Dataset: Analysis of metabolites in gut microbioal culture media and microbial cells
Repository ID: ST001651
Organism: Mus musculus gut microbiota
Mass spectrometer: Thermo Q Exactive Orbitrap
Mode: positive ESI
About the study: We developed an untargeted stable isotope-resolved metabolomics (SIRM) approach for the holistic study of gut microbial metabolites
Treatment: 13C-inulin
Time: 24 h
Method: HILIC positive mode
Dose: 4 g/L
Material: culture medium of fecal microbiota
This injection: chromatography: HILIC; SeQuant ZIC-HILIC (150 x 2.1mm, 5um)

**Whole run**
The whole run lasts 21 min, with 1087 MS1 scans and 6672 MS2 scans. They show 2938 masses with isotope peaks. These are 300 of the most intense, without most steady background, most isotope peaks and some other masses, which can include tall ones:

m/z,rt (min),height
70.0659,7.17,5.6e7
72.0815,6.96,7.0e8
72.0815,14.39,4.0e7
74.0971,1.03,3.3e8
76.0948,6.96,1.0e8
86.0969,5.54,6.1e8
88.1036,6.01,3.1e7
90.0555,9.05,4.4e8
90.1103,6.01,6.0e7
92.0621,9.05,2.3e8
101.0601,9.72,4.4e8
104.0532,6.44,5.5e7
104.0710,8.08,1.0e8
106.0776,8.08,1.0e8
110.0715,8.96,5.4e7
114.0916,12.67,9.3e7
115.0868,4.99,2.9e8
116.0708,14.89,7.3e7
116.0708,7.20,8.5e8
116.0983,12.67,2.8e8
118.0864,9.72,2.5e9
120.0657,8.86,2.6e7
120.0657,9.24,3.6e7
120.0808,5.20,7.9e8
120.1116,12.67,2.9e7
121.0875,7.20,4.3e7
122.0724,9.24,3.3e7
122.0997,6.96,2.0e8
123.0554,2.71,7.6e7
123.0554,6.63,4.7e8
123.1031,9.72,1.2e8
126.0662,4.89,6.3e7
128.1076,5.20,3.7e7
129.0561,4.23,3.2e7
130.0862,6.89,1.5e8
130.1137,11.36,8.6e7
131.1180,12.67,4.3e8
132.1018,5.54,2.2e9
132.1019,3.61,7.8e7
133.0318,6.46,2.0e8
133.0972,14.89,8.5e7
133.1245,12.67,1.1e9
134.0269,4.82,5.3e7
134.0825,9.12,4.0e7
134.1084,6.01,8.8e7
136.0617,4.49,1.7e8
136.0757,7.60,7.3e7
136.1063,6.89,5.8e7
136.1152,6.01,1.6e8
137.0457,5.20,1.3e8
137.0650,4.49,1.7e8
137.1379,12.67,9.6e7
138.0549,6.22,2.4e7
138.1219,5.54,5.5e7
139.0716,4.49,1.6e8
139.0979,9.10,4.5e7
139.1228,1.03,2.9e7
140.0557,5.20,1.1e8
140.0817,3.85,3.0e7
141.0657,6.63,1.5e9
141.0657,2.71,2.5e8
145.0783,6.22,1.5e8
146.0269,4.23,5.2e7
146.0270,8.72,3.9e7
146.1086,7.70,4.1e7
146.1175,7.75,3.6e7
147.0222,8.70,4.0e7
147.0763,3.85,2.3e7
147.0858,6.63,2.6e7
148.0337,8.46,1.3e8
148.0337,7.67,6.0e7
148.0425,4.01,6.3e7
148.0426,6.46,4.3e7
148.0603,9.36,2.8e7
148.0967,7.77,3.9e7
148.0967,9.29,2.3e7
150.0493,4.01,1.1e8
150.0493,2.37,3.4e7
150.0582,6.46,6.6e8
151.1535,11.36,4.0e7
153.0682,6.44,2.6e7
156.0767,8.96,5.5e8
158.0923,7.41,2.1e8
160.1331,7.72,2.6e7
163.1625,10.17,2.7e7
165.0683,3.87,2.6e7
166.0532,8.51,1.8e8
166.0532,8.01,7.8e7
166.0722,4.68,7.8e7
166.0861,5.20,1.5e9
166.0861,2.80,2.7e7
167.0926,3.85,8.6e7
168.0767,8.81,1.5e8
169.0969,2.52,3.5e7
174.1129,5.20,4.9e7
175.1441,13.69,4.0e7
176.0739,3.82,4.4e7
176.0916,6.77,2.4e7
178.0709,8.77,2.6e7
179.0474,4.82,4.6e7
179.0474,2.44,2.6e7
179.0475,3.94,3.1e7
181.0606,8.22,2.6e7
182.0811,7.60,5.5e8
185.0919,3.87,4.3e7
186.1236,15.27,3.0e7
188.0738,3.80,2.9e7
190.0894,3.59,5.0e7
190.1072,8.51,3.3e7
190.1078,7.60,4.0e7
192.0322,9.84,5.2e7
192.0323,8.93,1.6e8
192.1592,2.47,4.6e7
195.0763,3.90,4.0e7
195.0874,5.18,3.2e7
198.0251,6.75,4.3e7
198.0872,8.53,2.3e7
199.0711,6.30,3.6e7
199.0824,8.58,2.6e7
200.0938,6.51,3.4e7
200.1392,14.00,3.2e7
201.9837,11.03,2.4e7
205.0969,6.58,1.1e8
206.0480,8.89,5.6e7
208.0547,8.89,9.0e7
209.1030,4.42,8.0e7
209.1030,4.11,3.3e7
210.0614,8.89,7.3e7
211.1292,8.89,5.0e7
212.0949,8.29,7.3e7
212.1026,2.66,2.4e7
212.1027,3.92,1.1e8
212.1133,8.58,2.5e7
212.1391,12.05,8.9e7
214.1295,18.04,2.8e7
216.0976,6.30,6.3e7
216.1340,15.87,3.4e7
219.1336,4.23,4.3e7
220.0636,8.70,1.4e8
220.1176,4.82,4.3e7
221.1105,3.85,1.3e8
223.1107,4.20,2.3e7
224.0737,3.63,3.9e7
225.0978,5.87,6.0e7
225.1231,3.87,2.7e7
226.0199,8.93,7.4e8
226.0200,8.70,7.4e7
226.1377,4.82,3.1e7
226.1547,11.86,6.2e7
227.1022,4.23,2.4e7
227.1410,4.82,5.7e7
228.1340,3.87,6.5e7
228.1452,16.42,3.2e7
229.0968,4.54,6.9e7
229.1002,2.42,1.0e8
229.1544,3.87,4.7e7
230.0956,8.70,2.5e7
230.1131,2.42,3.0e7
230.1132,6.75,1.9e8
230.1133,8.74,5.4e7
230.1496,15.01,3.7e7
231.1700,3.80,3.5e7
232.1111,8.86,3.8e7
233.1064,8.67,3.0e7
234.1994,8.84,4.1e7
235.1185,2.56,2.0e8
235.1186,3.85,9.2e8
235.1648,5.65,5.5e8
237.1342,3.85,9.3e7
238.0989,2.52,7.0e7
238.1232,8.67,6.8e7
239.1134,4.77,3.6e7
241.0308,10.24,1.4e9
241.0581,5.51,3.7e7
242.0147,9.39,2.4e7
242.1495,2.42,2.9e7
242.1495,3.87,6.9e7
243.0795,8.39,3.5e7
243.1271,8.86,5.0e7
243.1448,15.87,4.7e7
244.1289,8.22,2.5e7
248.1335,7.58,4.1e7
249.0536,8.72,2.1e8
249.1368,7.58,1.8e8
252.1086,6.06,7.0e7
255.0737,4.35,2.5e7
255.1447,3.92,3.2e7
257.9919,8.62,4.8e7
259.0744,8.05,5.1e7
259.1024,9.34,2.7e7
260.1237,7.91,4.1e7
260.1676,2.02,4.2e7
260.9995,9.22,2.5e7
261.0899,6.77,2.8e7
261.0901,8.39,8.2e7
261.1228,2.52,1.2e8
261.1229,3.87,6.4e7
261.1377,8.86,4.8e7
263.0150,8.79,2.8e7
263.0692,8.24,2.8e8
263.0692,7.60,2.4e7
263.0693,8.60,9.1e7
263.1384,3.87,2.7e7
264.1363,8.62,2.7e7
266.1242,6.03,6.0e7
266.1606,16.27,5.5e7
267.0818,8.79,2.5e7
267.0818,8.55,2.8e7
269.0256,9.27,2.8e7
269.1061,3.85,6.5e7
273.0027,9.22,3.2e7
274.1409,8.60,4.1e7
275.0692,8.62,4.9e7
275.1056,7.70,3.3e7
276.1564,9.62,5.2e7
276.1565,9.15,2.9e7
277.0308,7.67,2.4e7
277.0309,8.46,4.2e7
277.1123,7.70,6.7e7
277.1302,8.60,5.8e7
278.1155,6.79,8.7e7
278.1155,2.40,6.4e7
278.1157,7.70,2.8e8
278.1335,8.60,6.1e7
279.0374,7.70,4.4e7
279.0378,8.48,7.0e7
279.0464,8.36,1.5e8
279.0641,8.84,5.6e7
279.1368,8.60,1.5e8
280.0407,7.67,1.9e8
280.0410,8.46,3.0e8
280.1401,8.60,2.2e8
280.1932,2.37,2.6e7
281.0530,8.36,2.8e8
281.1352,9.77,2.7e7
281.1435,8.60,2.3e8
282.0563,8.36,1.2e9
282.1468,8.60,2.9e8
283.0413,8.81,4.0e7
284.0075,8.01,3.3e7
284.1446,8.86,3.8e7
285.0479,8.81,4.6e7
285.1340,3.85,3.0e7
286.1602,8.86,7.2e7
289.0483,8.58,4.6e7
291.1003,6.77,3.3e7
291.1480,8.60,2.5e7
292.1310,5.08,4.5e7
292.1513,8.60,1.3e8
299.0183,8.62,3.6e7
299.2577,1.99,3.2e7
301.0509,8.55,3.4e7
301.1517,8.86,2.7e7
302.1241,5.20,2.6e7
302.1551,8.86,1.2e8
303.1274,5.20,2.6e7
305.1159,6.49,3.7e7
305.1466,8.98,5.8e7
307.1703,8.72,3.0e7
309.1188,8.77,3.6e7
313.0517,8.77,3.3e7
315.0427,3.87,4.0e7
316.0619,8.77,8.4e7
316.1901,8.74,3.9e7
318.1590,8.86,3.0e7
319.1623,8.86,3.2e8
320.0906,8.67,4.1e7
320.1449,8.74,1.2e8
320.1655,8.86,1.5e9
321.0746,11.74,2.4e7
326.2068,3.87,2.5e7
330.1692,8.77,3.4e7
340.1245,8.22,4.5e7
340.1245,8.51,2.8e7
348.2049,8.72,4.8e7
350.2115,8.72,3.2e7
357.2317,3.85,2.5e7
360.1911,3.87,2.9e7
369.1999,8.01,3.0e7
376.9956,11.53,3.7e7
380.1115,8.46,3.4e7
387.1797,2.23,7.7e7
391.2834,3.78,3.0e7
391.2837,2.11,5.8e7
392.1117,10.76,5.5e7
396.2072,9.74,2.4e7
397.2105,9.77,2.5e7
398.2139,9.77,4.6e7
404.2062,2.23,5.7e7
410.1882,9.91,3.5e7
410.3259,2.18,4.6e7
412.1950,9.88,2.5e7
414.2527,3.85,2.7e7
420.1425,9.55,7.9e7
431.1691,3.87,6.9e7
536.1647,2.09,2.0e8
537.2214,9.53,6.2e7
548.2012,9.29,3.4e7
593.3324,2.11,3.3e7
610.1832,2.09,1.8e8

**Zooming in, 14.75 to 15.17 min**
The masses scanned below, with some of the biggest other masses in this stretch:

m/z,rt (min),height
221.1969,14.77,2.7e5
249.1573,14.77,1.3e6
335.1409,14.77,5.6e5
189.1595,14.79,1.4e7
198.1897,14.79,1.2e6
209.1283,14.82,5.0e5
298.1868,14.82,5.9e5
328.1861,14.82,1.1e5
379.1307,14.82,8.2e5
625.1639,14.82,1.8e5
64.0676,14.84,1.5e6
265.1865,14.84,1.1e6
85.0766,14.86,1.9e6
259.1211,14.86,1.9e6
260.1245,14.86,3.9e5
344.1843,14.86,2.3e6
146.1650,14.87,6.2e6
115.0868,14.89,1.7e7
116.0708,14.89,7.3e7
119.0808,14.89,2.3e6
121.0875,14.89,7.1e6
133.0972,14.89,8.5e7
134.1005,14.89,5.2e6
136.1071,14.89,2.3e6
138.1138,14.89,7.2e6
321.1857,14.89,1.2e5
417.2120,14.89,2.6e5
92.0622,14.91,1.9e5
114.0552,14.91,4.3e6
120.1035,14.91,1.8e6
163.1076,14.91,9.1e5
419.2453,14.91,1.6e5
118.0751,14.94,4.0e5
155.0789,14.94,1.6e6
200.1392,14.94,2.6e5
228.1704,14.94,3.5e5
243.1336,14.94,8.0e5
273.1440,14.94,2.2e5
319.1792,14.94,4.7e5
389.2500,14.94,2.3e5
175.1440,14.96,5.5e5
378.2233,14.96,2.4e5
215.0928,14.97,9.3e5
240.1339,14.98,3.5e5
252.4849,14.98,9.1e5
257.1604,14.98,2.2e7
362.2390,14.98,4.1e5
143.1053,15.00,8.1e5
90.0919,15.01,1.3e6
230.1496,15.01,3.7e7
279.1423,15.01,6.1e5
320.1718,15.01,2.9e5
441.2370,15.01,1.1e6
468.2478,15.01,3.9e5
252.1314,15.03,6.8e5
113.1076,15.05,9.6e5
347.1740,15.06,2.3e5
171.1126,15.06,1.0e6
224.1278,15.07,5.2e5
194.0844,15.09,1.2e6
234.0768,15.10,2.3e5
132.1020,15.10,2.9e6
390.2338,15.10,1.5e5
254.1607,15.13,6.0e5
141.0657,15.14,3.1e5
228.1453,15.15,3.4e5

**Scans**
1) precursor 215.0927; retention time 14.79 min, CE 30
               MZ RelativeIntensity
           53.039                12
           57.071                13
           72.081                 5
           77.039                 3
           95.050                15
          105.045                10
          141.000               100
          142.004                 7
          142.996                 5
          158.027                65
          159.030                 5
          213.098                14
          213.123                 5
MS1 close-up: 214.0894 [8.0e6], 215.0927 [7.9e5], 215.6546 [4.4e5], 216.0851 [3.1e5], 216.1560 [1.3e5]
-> Precursor loses C6H10O5 to 53.039. Fragments with one fitting formula: 105.045 C6H5N2+, 95.050 C6H7O+, 57.071 C4H9+, 53.039 C4H5+.

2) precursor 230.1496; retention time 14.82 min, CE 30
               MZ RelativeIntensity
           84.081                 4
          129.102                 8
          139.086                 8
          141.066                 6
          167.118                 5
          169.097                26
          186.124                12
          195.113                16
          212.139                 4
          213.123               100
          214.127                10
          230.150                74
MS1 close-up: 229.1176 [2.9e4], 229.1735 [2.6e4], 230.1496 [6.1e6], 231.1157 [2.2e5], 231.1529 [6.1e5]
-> Ion C10H20N3O3+, likely [M+H]+ of C10H19N3O3; structure open. Confidence 0.89.
Annotated peaks:
m/z 129.102 C6H13N2O+
m/z 139.086 C7H11N2O+ (C3H9NO2 lost)
m/z 141.066 C6H9N2O2+ (C4H11NO lost)
m/z 167.118 C9H15N2O+ (CH5NO2 lost)
m/z 169.097 C8H13N2O2+ (C2H7NO lost)
m/z 186.124 C8H16N3O2+ (C2H4O lost)
m/z 195.113 C10H15N2O2+ (H2O + NH3 lost)
m/z 213.123 C10H17N2O3+ (NH3 lost)
m/z 230.150 C10H20N3O3+ precursor
Possible structures for C10H19N3O3 [M+H]+ (probability):
0.15 CC(O)C1NC(=O)C(CCCCN)NC1=O (in silico)
0.85 something else

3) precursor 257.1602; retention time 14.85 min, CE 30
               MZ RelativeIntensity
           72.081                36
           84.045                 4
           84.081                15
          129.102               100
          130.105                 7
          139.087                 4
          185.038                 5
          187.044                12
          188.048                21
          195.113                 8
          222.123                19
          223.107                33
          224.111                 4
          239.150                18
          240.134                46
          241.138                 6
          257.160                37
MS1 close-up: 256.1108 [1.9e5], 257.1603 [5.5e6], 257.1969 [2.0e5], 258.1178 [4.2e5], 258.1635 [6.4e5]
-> Composition C11H21N4O3+; not identified further. Confidence 0.99. Likely class: Carboxylic acids and derivatives.
Annotated peaks:
m/z 72.081 C4H10N+
m/z 84.081 C5H10N+
m/z 129.102 C6H13N2O+
m/z 195.113 C10H15N2O2+ (CH6N2O lost)
m/z 222.123 C11H16N3O2+ (H2O + NH3 lost)
m/z 239.150 C11H19N4O2+ (H2O lost)
m/z 240.134 C11H18N3O3+ (NH3 lost)
m/z 257.160 C11H21N4O3+ precursor

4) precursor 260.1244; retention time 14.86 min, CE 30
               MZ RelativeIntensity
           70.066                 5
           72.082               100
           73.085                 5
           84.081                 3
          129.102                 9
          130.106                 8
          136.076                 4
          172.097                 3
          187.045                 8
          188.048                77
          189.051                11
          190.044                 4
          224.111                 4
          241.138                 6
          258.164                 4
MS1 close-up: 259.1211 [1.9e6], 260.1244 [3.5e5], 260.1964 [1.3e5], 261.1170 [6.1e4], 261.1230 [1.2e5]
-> Fragments with one fitting formula: 72.082 C4H10N+, 70.066 C4H8N+.

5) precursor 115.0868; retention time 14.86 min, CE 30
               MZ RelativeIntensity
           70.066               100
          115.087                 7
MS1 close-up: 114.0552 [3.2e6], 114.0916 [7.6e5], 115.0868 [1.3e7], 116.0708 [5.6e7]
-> Ion C5H11N2O+, likely [M+H]+ of C5H10N2O; structure open. Confidence 0.92.
Annotated peaks:
m/z 70.066 C4H8N+ (CH3NO lost)
m/z 115.087 C5H11N2O+ precursor
Possible structures (probability):
0.12 3-aminopiperidin-2-one, NC1CCCNC1=O as [M+H]+
0.12 Ornithine, NCCCC(N)C(=O)O as [M+H-H2O]+
0.11 prolinamide, NC(=O)C1CCCN1 as [M+H]+
0.65 something else

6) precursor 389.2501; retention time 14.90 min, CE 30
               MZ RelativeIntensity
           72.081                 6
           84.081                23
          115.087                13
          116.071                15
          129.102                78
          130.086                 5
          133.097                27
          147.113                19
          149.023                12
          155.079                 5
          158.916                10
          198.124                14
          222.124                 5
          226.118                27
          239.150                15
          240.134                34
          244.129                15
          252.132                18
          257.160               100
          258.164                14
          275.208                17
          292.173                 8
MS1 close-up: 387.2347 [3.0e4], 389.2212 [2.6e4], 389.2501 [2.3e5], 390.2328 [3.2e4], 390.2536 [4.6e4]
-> Best ion formula, uncertain: C16H33N6O5+. Confidence 0.84.
Annotated peaks:
m/z 72.081 C4H10N+
m/z 84.081 C5H10N+
m/z 115.087 C5H11N2O+
m/z 116.071 C5H10NO2+
m/z 129.102 C6H13N2O+
m/z 130.086 C6H12NO2+
m/z 133.097 C5H13N2O2+
m/z 147.113 C6H15N2O2+
m/z 149.023 C8H5O3+
m/z 198.124 C9H16N3O2+
m/z 226.118 C10H16N3O3+
m/z 239.150 C11H19N4O2+
m/z 240.134 C11H18N3O3+
m/z 244.129 C10H18N3O4+
m/z 257.160 C11H21N4O3+
m/z 275.208 C12H27N4O3+
Possible structures for C16H32N6O5 [M+H]+ (probability):
0.06 Lys-Lys-Asn, NCCCCC(N)C(=O)NC(CCCCN)C(=O)NC(CC(N)=O)C(=O)O
0.04 Lys-Asn-Lys, NCCCCC(N)C(=O)NC(CC(N)=O)C(=O)NC(CCCCN)C(=O)O
0.03 Asn-Lys-Lys, NCCCCC(NC(=O)C(CCCCN)NC(=O)C(N)CC(N)=O)C(=O)O
0.87 something else

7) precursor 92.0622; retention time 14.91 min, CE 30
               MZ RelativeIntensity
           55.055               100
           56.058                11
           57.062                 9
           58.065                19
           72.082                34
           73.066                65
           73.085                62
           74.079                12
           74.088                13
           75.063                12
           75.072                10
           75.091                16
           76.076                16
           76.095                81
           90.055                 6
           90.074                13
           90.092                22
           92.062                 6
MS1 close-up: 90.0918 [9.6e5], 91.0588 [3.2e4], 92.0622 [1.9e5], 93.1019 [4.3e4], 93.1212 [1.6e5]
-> Fragments with one fitting formula: 55.055 C4H7+.

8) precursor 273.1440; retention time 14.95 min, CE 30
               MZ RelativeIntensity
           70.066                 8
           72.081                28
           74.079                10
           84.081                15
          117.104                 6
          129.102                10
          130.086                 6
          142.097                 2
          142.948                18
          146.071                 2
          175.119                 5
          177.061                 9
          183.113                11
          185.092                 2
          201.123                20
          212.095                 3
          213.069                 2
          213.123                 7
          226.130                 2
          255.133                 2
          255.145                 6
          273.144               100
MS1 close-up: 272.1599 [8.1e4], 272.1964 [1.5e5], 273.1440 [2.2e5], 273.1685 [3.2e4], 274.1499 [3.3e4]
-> Precursor loses C2H4O2 to 213.123, C8H13NO5 to 70.066. Fragments with one fitting formula: 146.071 C8H8N3+, 142.097 C6H12N3O+, 129.102 C6H13N2O+, 84.081 C5H10N+, 72.081 C4H10N+, 70.066 C4H8N+. Possible markers: 84.081 (lysine or pipecolate immonium), 70.066 (proline immonium).

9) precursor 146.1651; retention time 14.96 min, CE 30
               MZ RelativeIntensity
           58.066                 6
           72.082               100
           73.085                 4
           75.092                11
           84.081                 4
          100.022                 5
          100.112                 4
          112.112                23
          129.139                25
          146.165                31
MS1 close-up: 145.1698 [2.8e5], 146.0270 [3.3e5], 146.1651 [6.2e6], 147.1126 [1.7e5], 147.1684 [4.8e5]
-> spermidine, C7H19N3, [M+H]+, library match (level 2). SMILES NCCCCNCCCN.
Annotated peaks:
m/z 58.066 C3H8N+ (C4H12N2 lost)
m/z 72.082 C4H10N+ (*CCCCN)
m/z 75.092 C3H11N2+ (C4H9N lost)
m/z 129.139 C7H17N2+ (NH3 lost)
m/z 146.165 C7H20N3+ precursor

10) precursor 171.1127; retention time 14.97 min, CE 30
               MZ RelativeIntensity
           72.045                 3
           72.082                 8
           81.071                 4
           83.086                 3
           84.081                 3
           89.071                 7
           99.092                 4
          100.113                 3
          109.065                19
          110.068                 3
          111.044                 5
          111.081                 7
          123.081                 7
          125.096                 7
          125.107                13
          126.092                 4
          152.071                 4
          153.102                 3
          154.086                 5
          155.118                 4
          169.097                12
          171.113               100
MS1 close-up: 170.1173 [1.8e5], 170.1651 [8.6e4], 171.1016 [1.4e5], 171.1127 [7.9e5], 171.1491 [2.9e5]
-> Composition C8H15N2O2+; not identified further. Confidence 0.99.
Annotated peaks:
m/z 72.045 C3H6NO+ (C5H9NO lost)
m/z 72.082 C4H10N+ (C4H5NO2 lost)
m/z 81.071 C6H9+ (C2H6N2O2 lost)
m/z 83.086 C6H11+ (C2H4N2O2 lost)
m/z 84.081 C5H10N+ (C3H5NO2 lost)
m/z 89.071 C3H9N2O+ (C5H6O lost)
m/z 99.092 C5H11N2+ (C3H4O2 lost)
m/z 100.113 C6H14N+ (C2HNO2 lost)
m/z 109.065 C7H9O+ (CH6N2O lost)
m/z 111.044 C6H7O2+ (C2H8N2 lost)
m/z 111.081 C7H11O+ (CH4N2O lost)
m/z 125.107 C7H13N2+ (CH2O2 lost)
m/z 126.092 C7H12NO+ (CH3NO lost)
m/z 153.102 C8H13N2O+ (H2O lost)
m/z 154.086 C8H12NO2+ (NH3 lost)
m/z 171.113 C8H15N2O2+ precursor

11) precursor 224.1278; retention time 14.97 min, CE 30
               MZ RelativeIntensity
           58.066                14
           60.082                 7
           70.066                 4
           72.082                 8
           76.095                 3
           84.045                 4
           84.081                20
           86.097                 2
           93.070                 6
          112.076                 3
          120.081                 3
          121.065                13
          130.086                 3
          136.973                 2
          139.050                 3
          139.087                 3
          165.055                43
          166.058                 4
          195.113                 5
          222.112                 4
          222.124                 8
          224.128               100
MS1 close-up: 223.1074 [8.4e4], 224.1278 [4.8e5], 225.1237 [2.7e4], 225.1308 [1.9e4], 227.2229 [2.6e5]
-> Composition C12H18NO3+; not identified further. Confidence 0.99.
Annotated peaks:
m/z 58.066 C3H8N+
m/z 60.082 C3H10N+
m/z 70.066 C4H8N+
m/z 72.082 C4H10N+
m/z 84.045 C4H6NO+
m/z 84.081 C5H10N+
m/z 86.097 C5H12N+
m/z 93.070 C7H9+
m/z 112.076 C6H10NO+
m/z 120.081 C8H10N+
m/z 121.065 C8H9O+
m/z 130.086 C6H12NO2+ (C6H6O lost)
m/z 165.055 C9H9O3+ (C3H9N lost)
m/z 224.128 C12H18NO3+ precursor

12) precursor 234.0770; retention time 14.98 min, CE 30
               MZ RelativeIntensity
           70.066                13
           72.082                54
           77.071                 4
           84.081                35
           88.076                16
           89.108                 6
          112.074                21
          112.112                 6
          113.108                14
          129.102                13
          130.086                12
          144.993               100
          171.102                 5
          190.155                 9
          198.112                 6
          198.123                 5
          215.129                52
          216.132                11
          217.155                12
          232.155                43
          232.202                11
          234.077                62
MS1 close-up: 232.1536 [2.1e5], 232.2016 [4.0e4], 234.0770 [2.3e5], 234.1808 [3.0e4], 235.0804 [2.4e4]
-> Best ion formula, uncertain: C7H17NNaO4S+. Confidence 0.58.
Annotated peaks:
m/z 70.066 C4H8N+
m/z 72.082 C4H10N+
m/z 84.081 C5H10N+
m/z 88.076 C4H10NO+
m/z 112.074 C4H11NNaO+
m/z 112.112 C7H14N+
m/z 130.086 C6H12NO2+
m/z 144.993 C3H6NaO3S+ (C4H11NO lost)
m/z 234.077 C7H17NNaO4S+ precursor
Possible structures for C7H17NO4S [M+Na]+ (probability):
0.38 C[N+](C)(CCO)CCCS(=O)(=O)[O-]
0.62 something else

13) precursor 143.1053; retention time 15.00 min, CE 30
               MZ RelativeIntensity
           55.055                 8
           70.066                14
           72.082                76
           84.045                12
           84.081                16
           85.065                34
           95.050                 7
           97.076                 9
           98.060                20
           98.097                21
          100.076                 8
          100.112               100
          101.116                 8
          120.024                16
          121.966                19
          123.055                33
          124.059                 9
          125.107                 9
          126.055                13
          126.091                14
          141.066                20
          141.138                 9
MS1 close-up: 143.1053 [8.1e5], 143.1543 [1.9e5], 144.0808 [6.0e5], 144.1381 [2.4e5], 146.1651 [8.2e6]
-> Fragments with one fitting formula: 100.076 C5H10NO+, 98.097 C6H12N+, 98.060 C5H8NO+, 97.076 C5H9N2+, 85.065 C5H9O+, 84.081 C5H10N+, 84.045 C4H6NO+, 72.082 C4H10N+, 70.066 C4H8N+. Possible markers: 84.081 (lysine or pipecolate immonium).

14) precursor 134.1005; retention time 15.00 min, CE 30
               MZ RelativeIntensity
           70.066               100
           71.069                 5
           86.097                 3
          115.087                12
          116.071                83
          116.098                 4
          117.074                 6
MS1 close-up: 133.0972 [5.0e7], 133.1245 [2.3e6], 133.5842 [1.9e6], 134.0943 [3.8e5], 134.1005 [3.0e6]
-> [M+H]+ of C5H12N2O2, probably Ornithine, NCCCC(N)C(=O)O. What was isolated is the M+1 isotope of that ion. Confidence 0.77. The spectrum may be mixed.

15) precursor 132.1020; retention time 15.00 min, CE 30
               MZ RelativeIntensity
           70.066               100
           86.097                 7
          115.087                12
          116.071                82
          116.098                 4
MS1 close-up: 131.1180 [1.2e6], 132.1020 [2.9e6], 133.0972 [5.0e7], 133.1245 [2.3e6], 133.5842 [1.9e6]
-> Ion C6H14NO2+, likely [M+H]+ of C6H13NO2; structure open. Confidence 0.97.
Annotated peaks:
m/z 70.066 C4H8N+ (C2H6O2 lost)
m/z 86.097 C5H12N+ (CH2O2 lost)
m/z 116.071 C5H10NO2+ (CH4 lost)
Possible structures for C6H13NO2 [M+H]+ (probability):
0.19 Leucine, CC(C)CC(N)C(=O)O
0.81 something else

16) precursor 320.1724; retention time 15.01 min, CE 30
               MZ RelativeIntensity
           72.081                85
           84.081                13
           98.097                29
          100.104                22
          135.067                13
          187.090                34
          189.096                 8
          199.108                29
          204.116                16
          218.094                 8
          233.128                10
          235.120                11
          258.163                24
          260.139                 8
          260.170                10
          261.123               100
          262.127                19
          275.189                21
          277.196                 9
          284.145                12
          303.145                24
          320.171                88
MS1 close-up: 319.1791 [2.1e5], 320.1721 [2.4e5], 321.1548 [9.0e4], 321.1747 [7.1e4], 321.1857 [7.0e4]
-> Tentative formulas, best first: C14H27ClN3O3+ 0.08. Fragments with one fitting formula: 98.097 C6H12N+, 84.081 C5H10N+, 72.081 C4H10N+.

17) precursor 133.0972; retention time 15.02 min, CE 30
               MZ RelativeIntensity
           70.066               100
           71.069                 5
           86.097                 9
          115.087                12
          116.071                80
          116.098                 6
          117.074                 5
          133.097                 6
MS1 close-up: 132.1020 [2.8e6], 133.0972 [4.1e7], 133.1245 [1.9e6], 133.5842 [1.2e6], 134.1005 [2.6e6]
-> Composition C5H13N2O2+; not identified further. Confidence 1.00.
Annotated peaks:
m/z 70.066 C4H8N+ (CH5NO2 lost)
m/z 115.087 C5H11N2O+ (H2O lost)
m/z 116.071 C5H10NO2+ (NH3 lost)
m/z 133.097 C5H13N2O2+ precursor

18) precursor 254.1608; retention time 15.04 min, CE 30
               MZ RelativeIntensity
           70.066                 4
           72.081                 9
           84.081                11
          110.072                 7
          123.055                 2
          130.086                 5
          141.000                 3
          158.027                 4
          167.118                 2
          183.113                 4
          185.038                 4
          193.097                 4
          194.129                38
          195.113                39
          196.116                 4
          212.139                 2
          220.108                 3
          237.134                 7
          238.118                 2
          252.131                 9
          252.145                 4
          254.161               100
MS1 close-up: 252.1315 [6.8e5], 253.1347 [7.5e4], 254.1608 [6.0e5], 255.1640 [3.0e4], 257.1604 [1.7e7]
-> Ion C11H20N5O2+, likely [M+H]+ of C11H19N5O2; structure open. Confidence 0.92. Likely class: Carboxylic acids and derivatives.
Annotated peaks:
m/z 70.066 C4H8N+
m/z 72.081 C4H10N+
m/z 84.081 C5H10N+
m/z 110.072 C5H8N3+
m/z 123.055 C6H7N2O+
m/z 130.086 C6H12NO2+
m/z 167.118 C9H15N2O+ (C2H5N3O lost)
m/z 183.113 C9H15N2O2+ (C2H5N3 lost)
m/z 193.097 C10H13N2O2+ (CH7N3 lost)
m/z 194.129 C10H16N3O+ (CH4N2O lost)
m/z 195.113 C10H15N2O2+ (CH5N3 lost)
m/z 212.139 C10H18N3O2+ (CH2N2 lost)
m/z 237.134 C11H17N4O2+ (NH3 lost)
m/z 254.161 C11H20N5O2+ precursor
Possible structures for C11H19N5O2 [M+H]+ (probability):
0.13 Verpacamide A, NC(N)=NCCCC1NC(=O)C2CCCN2C1=O
0.87 something else

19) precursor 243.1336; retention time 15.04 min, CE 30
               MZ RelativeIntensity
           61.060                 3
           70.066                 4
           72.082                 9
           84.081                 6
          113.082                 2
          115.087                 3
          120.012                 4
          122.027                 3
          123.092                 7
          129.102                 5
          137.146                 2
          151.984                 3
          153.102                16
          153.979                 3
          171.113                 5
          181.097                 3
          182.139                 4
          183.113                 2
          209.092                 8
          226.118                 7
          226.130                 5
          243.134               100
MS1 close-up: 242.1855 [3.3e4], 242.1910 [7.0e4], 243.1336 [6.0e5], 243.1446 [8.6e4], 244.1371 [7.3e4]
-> Composition C11H19N2O4+; not identified further. Confidence 0.93.
Annotated peaks:
m/z 70.066 C4H8N+
m/z 72.082 C4H10N+
m/z 84.081 C5H10N+
m/z 115.087 C5H11N2O+
m/z 123.092 C7H11N2+
m/z 129.102 C6H13N2O+
m/z 153.102 C8H13N2O+ (C3H6O3 lost)
m/z 171.113 C8H15N2O2+ (C3H4O2 lost)
m/z 181.097 C9H13N2O2+ (C2H6O2 lost)
m/z 183.113 C9H15N2O2+ (C2H4O2 lost)
m/z 209.092 C10H13N2O3+
m/z 243.134 C11H19N2O4+ precursor

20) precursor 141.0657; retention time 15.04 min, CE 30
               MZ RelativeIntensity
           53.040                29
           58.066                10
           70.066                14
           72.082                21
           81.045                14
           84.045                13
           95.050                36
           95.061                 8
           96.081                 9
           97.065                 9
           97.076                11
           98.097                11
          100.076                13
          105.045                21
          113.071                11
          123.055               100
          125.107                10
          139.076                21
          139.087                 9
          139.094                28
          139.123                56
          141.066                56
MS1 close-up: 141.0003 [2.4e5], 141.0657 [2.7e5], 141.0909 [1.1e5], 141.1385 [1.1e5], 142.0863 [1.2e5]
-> Ion C6H9N2O2+, likely [M+H]+ of C6H8N2O2; structure open. Confidence 0.97.
Annotated peaks:
m/z 53.040 C4H5+ (C2H4N2O2 lost)
m/z 58.066 C3H8N+ (C3HNO2 lost)
m/z 70.066 C4H8N+ (C2HNO2 lost)
m/z 81.045 C4H5N2+ (C2H4O2 lost)
m/z 84.045 C4H6NO+ (C2H3NO lost)
m/z 95.061 C5H7N2+ (CH2O2 lost)
m/z 97.076 C5H9N2+ (CO2 lost)
m/z 105.045 C6H5N2+ (2 H2O lost)
m/z 113.071 C5H9N2O+ (CO lost)
m/z 123.055 C6H7N2O+ (H2O lost)
m/z 141.066 C6H9N2O2+ precursor
Possible structures for C6H8N2O2 [M+H]+ (probability):
0.19 imidazole propionate, O=C(O)CCc1c[nH]cn1
0.81 something else

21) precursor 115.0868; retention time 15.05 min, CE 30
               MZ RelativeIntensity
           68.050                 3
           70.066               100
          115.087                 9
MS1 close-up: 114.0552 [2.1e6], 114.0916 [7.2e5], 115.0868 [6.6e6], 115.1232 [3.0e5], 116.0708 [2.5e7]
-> Comes out with scan 17, and the two masses fit one molecule, C5H12N2O2, as [M+H]+ there and [M+H-H2O]+ here. That would make the ion C5H11N2O+.
Annotated peaks:
m/z 70.066 C4H8N+ (CH3NO lost)
m/z 115.087 C5H11N2O+ precursor
Possible structures (probability):
0.25 3-aminopiperidin-2-one, NC1CCCNC1=O as [M+H]+
0.25 Ornithine, NCCCC(N)C(=O)O as [M+H-H2O]+
0.07 prolinamide, NC(=O)C1CCCN1 as [M+H]+
0.43 something else

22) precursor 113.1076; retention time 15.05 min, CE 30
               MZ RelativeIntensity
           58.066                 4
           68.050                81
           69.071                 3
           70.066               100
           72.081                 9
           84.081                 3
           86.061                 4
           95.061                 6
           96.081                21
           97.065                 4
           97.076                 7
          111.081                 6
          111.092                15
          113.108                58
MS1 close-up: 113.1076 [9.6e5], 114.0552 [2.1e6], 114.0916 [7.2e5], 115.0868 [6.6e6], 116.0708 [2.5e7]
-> Composition C6H13N2+; not identified further. Confidence 0.98.
Annotated peaks:
m/z 58.066 C3H8N+ (C3H5N lost)
m/z 68.050 C4H6N+ (C2H7N lost)
m/z 70.066 C4H8N+ (C2H5N lost)
m/z 72.081 C4H10N+ (C2H3N lost)
m/z 96.081 C6H10N+ (NH3 lost)
m/z 97.076 C5H9N2+ (CH4 lost)
m/z 113.108 C6H13N2+ precursor

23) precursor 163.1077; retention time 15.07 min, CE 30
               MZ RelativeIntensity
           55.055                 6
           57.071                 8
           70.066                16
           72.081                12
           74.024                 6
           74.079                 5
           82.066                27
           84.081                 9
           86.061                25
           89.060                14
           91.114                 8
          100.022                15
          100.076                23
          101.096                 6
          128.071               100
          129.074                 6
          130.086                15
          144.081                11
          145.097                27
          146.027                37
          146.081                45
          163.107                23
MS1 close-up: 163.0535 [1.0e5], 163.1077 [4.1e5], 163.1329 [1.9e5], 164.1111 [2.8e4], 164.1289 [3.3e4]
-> Composition C6H15N2O3+; not identified further. Confidence 1.00.
Annotated peaks:
m/z 55.055 C4H7+
m/z 57.071 C4H9+
m/z 70.066 C4H8N+ (C2H7NO3 lost)
m/z 72.081 C4H10N+ (C2H5NO3 lost)
m/z 74.024 C2H4NO2+ (C4H11NO lost)
m/z 82.066 C5H8N+
m/z 84.081 C5H10N+ (CH5NO3 lost)
m/z 86.061 C4H8NO+ (C2H7NO2 lost)
m/z 89.060 C4H9O2+ (C2H6N2O lost)
m/z 100.076 C5H10NO+ (CH5NO2 lost)
m/z 128.071 C6H10NO2+ (H2O + NH3 lost)
m/z 145.097 C6H13N2O2+ (H2O lost)
m/z 146.081 C6H12NO3+ (NH3 lost)
m/z 163.107 C6H15N2O3+ precursor

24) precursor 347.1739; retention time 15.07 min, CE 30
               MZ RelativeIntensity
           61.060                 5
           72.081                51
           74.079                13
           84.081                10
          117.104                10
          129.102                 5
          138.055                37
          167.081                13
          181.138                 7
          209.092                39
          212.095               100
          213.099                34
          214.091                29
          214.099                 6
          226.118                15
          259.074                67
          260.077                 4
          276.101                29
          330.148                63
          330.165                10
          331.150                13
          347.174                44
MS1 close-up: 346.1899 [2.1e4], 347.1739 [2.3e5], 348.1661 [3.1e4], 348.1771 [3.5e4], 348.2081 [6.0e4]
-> Tentative formulas, best first: C14H27N4O4S+ 0.54. If right, neutral C14H26N4O4S, [M+H]+. Assuming C14H27N4O4S+: fragments: 330.148 C14H24N3O4S+, 276.101 C10H18N3O4S+, 259.074 C10H15N2O4S+, 226.118 C10H16N3O3+, 214.091 C10H16NO2S+, 212.095 C7H18NO4S+, 209.092 C10H13N2O3+, 167.081 C8H11N2O2+, 138.055 C7H8NO2+, 129.102 C6H13N2O+, 84.081 C5H10N+, 72.081 C4H10N+. Precursor loses NH3 to 330.148.

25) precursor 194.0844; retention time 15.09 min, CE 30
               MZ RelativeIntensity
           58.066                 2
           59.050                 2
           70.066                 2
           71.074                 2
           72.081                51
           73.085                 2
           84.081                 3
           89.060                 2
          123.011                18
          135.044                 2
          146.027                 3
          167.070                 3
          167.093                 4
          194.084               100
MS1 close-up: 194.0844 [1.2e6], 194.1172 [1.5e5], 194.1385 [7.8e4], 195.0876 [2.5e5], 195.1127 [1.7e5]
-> Composition C7H16NO3S+; not identified further. Confidence 0.95. Likely class: Organic sulfonic acids and derivatives.
Annotated peaks:
m/z 72.081 C4H10N+
m/z 84.081 C5H10N+
m/z 123.011 C3H7O3S+ (C4H9N lost)
m/z 146.027 C5H8NO2S+
m/z 194.084 C7H16NO3S+ precursor
Possible structures (probability):
0.15 C=C[N+](C)(C)CCCS(=O)(=O)O as [M]+ (in silico)
0.08 3-[2-hydroxypropyl(methyl)amino]propane-1-sulfonic acid, CC(O)CN(C)CCCS(=O)(=O)O as [M+H-H2O]+
0.06 C[N+](C)(CCO)CCCS(=O)(=O)[O-] as [M+H-H2O]+
0.71 something else

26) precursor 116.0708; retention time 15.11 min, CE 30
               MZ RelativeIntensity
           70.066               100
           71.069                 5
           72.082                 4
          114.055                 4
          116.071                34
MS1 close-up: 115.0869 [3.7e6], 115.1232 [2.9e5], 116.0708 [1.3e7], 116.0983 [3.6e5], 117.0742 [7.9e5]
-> Appears at about the same time as scan 17, and together they fit one molecule, C5H12N2O2, as [M+H]+ there and [M+H-NH3]+ here. From this scan alone: [M+H]+ of C5H9NO2, probably Proline, O=C(O)C1CCCN1. Confidence 0.80. Likely class: Carboxylic acids and derivatives.
Annotated peaks:
m/z 70.066 C4H8N+ pyrrolinium (proline/pyrrolidine immonium)
m/z 116.071 C5H10NO2+ precursor
Possible structures for C5H9NO2 [M+H]+ (probability):
0.80 Proline, O=C(O)C1CCCN1
0.20 something else

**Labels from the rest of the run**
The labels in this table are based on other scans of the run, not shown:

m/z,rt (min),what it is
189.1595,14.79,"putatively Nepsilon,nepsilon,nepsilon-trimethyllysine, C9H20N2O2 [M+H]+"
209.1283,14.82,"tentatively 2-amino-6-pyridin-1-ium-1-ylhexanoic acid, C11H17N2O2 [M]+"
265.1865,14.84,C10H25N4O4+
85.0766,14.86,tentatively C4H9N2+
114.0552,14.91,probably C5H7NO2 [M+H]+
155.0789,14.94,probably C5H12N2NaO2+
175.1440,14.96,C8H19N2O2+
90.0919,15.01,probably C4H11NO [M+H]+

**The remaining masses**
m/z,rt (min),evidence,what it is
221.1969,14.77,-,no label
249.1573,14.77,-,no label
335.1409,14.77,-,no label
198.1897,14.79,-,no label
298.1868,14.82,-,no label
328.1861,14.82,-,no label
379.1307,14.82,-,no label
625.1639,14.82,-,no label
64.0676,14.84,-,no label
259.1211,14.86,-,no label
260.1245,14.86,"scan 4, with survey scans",probably an isotope peak of 259.1211
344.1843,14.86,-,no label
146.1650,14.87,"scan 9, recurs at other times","putatively spermidine, C7H19N3 [M+H]+ (perhaps background, or a peak's tail)"
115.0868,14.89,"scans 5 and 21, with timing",probably [M+H-H2O]+ of the molecule that gives 155.0789 (C5H12N2O2)
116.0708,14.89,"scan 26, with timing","likely Proline, C5H9NO2 [M+H]+, though it may just be [M+H-NH3]+ of the molecule that gives 155.0789 (C5H12N2O2)"
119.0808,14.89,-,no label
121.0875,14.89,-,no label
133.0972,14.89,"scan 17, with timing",probably [M+NH4]+ of the molecule that gives 116.0708 (likely Proline)
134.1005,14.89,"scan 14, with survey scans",probably an isotope peak of 133.0972
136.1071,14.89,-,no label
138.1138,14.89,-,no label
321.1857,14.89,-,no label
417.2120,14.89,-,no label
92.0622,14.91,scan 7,no label
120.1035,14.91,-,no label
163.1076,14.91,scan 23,C6H15N2O3+
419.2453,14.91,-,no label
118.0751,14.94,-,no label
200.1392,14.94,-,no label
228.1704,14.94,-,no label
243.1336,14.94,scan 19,C11H19N2O4+
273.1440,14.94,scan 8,no label
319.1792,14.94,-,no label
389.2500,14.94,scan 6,tentatively C16H33N6O5+
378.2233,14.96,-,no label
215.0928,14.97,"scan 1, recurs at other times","no label (perhaps background, or a peak's tail)"
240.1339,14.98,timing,probably [M+H-NH3]+ of the molecule that gives 257.1604 (C11H20N4O3)
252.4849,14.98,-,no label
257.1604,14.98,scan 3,"C11H21N4O3+, which with 279.1423 and 240.1339 fits [M+H]+ of C11H20N4O3"
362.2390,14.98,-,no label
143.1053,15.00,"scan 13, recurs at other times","no label (perhaps background, or a peak's tail)"
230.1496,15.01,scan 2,probably C10H19N3O3 [M+H]+
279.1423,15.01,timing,probably [M+Na]+ of the molecule that gives 257.1604 (C11H20N4O3)
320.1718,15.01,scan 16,no label
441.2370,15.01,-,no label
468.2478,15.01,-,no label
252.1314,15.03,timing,probably [M+Na]+ of the molecule that gives 230.1496 (C10H19N3O3)
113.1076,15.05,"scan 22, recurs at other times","C6H13N2+ (perhaps background, or a peak's tail)"
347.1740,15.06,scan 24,no label
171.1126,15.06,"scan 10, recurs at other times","C8H15N2O2+ (perhaps background, or a peak's tail)"
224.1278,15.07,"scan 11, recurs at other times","C12H18NO3+ (perhaps background, or a peak's tail)"
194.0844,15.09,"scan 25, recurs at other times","C7H16NO3S+ (perhaps background, or a peak's tail)"
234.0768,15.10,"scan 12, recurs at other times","tentatively C7H17NNaO4S+ (perhaps background, or a peak's tail)"
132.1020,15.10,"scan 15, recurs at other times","probably C6H13NO2 [M+H]+ (perhaps background, or a peak's tail)"
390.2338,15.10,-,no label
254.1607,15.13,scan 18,probably C11H19N5O2 [M+H]+
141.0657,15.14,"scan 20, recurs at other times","probably C6H8N2O2 [M+H]+ (perhaps background, or a peak's tail)"
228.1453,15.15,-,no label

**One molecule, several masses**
- At 14.89 min, 2 masses probably come from one molecule, likely Proline (C5H9NO2): 116.0708 [M+H]+ and 133.0972 [M+NH4]+.
- At 14.94 min, 2 masses probably come from one molecule, C5H12N2O2: 155.0789 [M+Na]+ and 115.0868 [M+H-H2O]+.
- At 14.98 min, 3 masses probably come from one molecule, C11H20N4O3: 257.1604 [M+H]+, 279.1423 [M+Na]+ and 240.1339 [M+H-NH3]+.
- At 15.01 min, 2 masses probably come from one molecule, C10H19N3O3: 230.1496 [M+H]+ and 252.1314 [M+Na]+.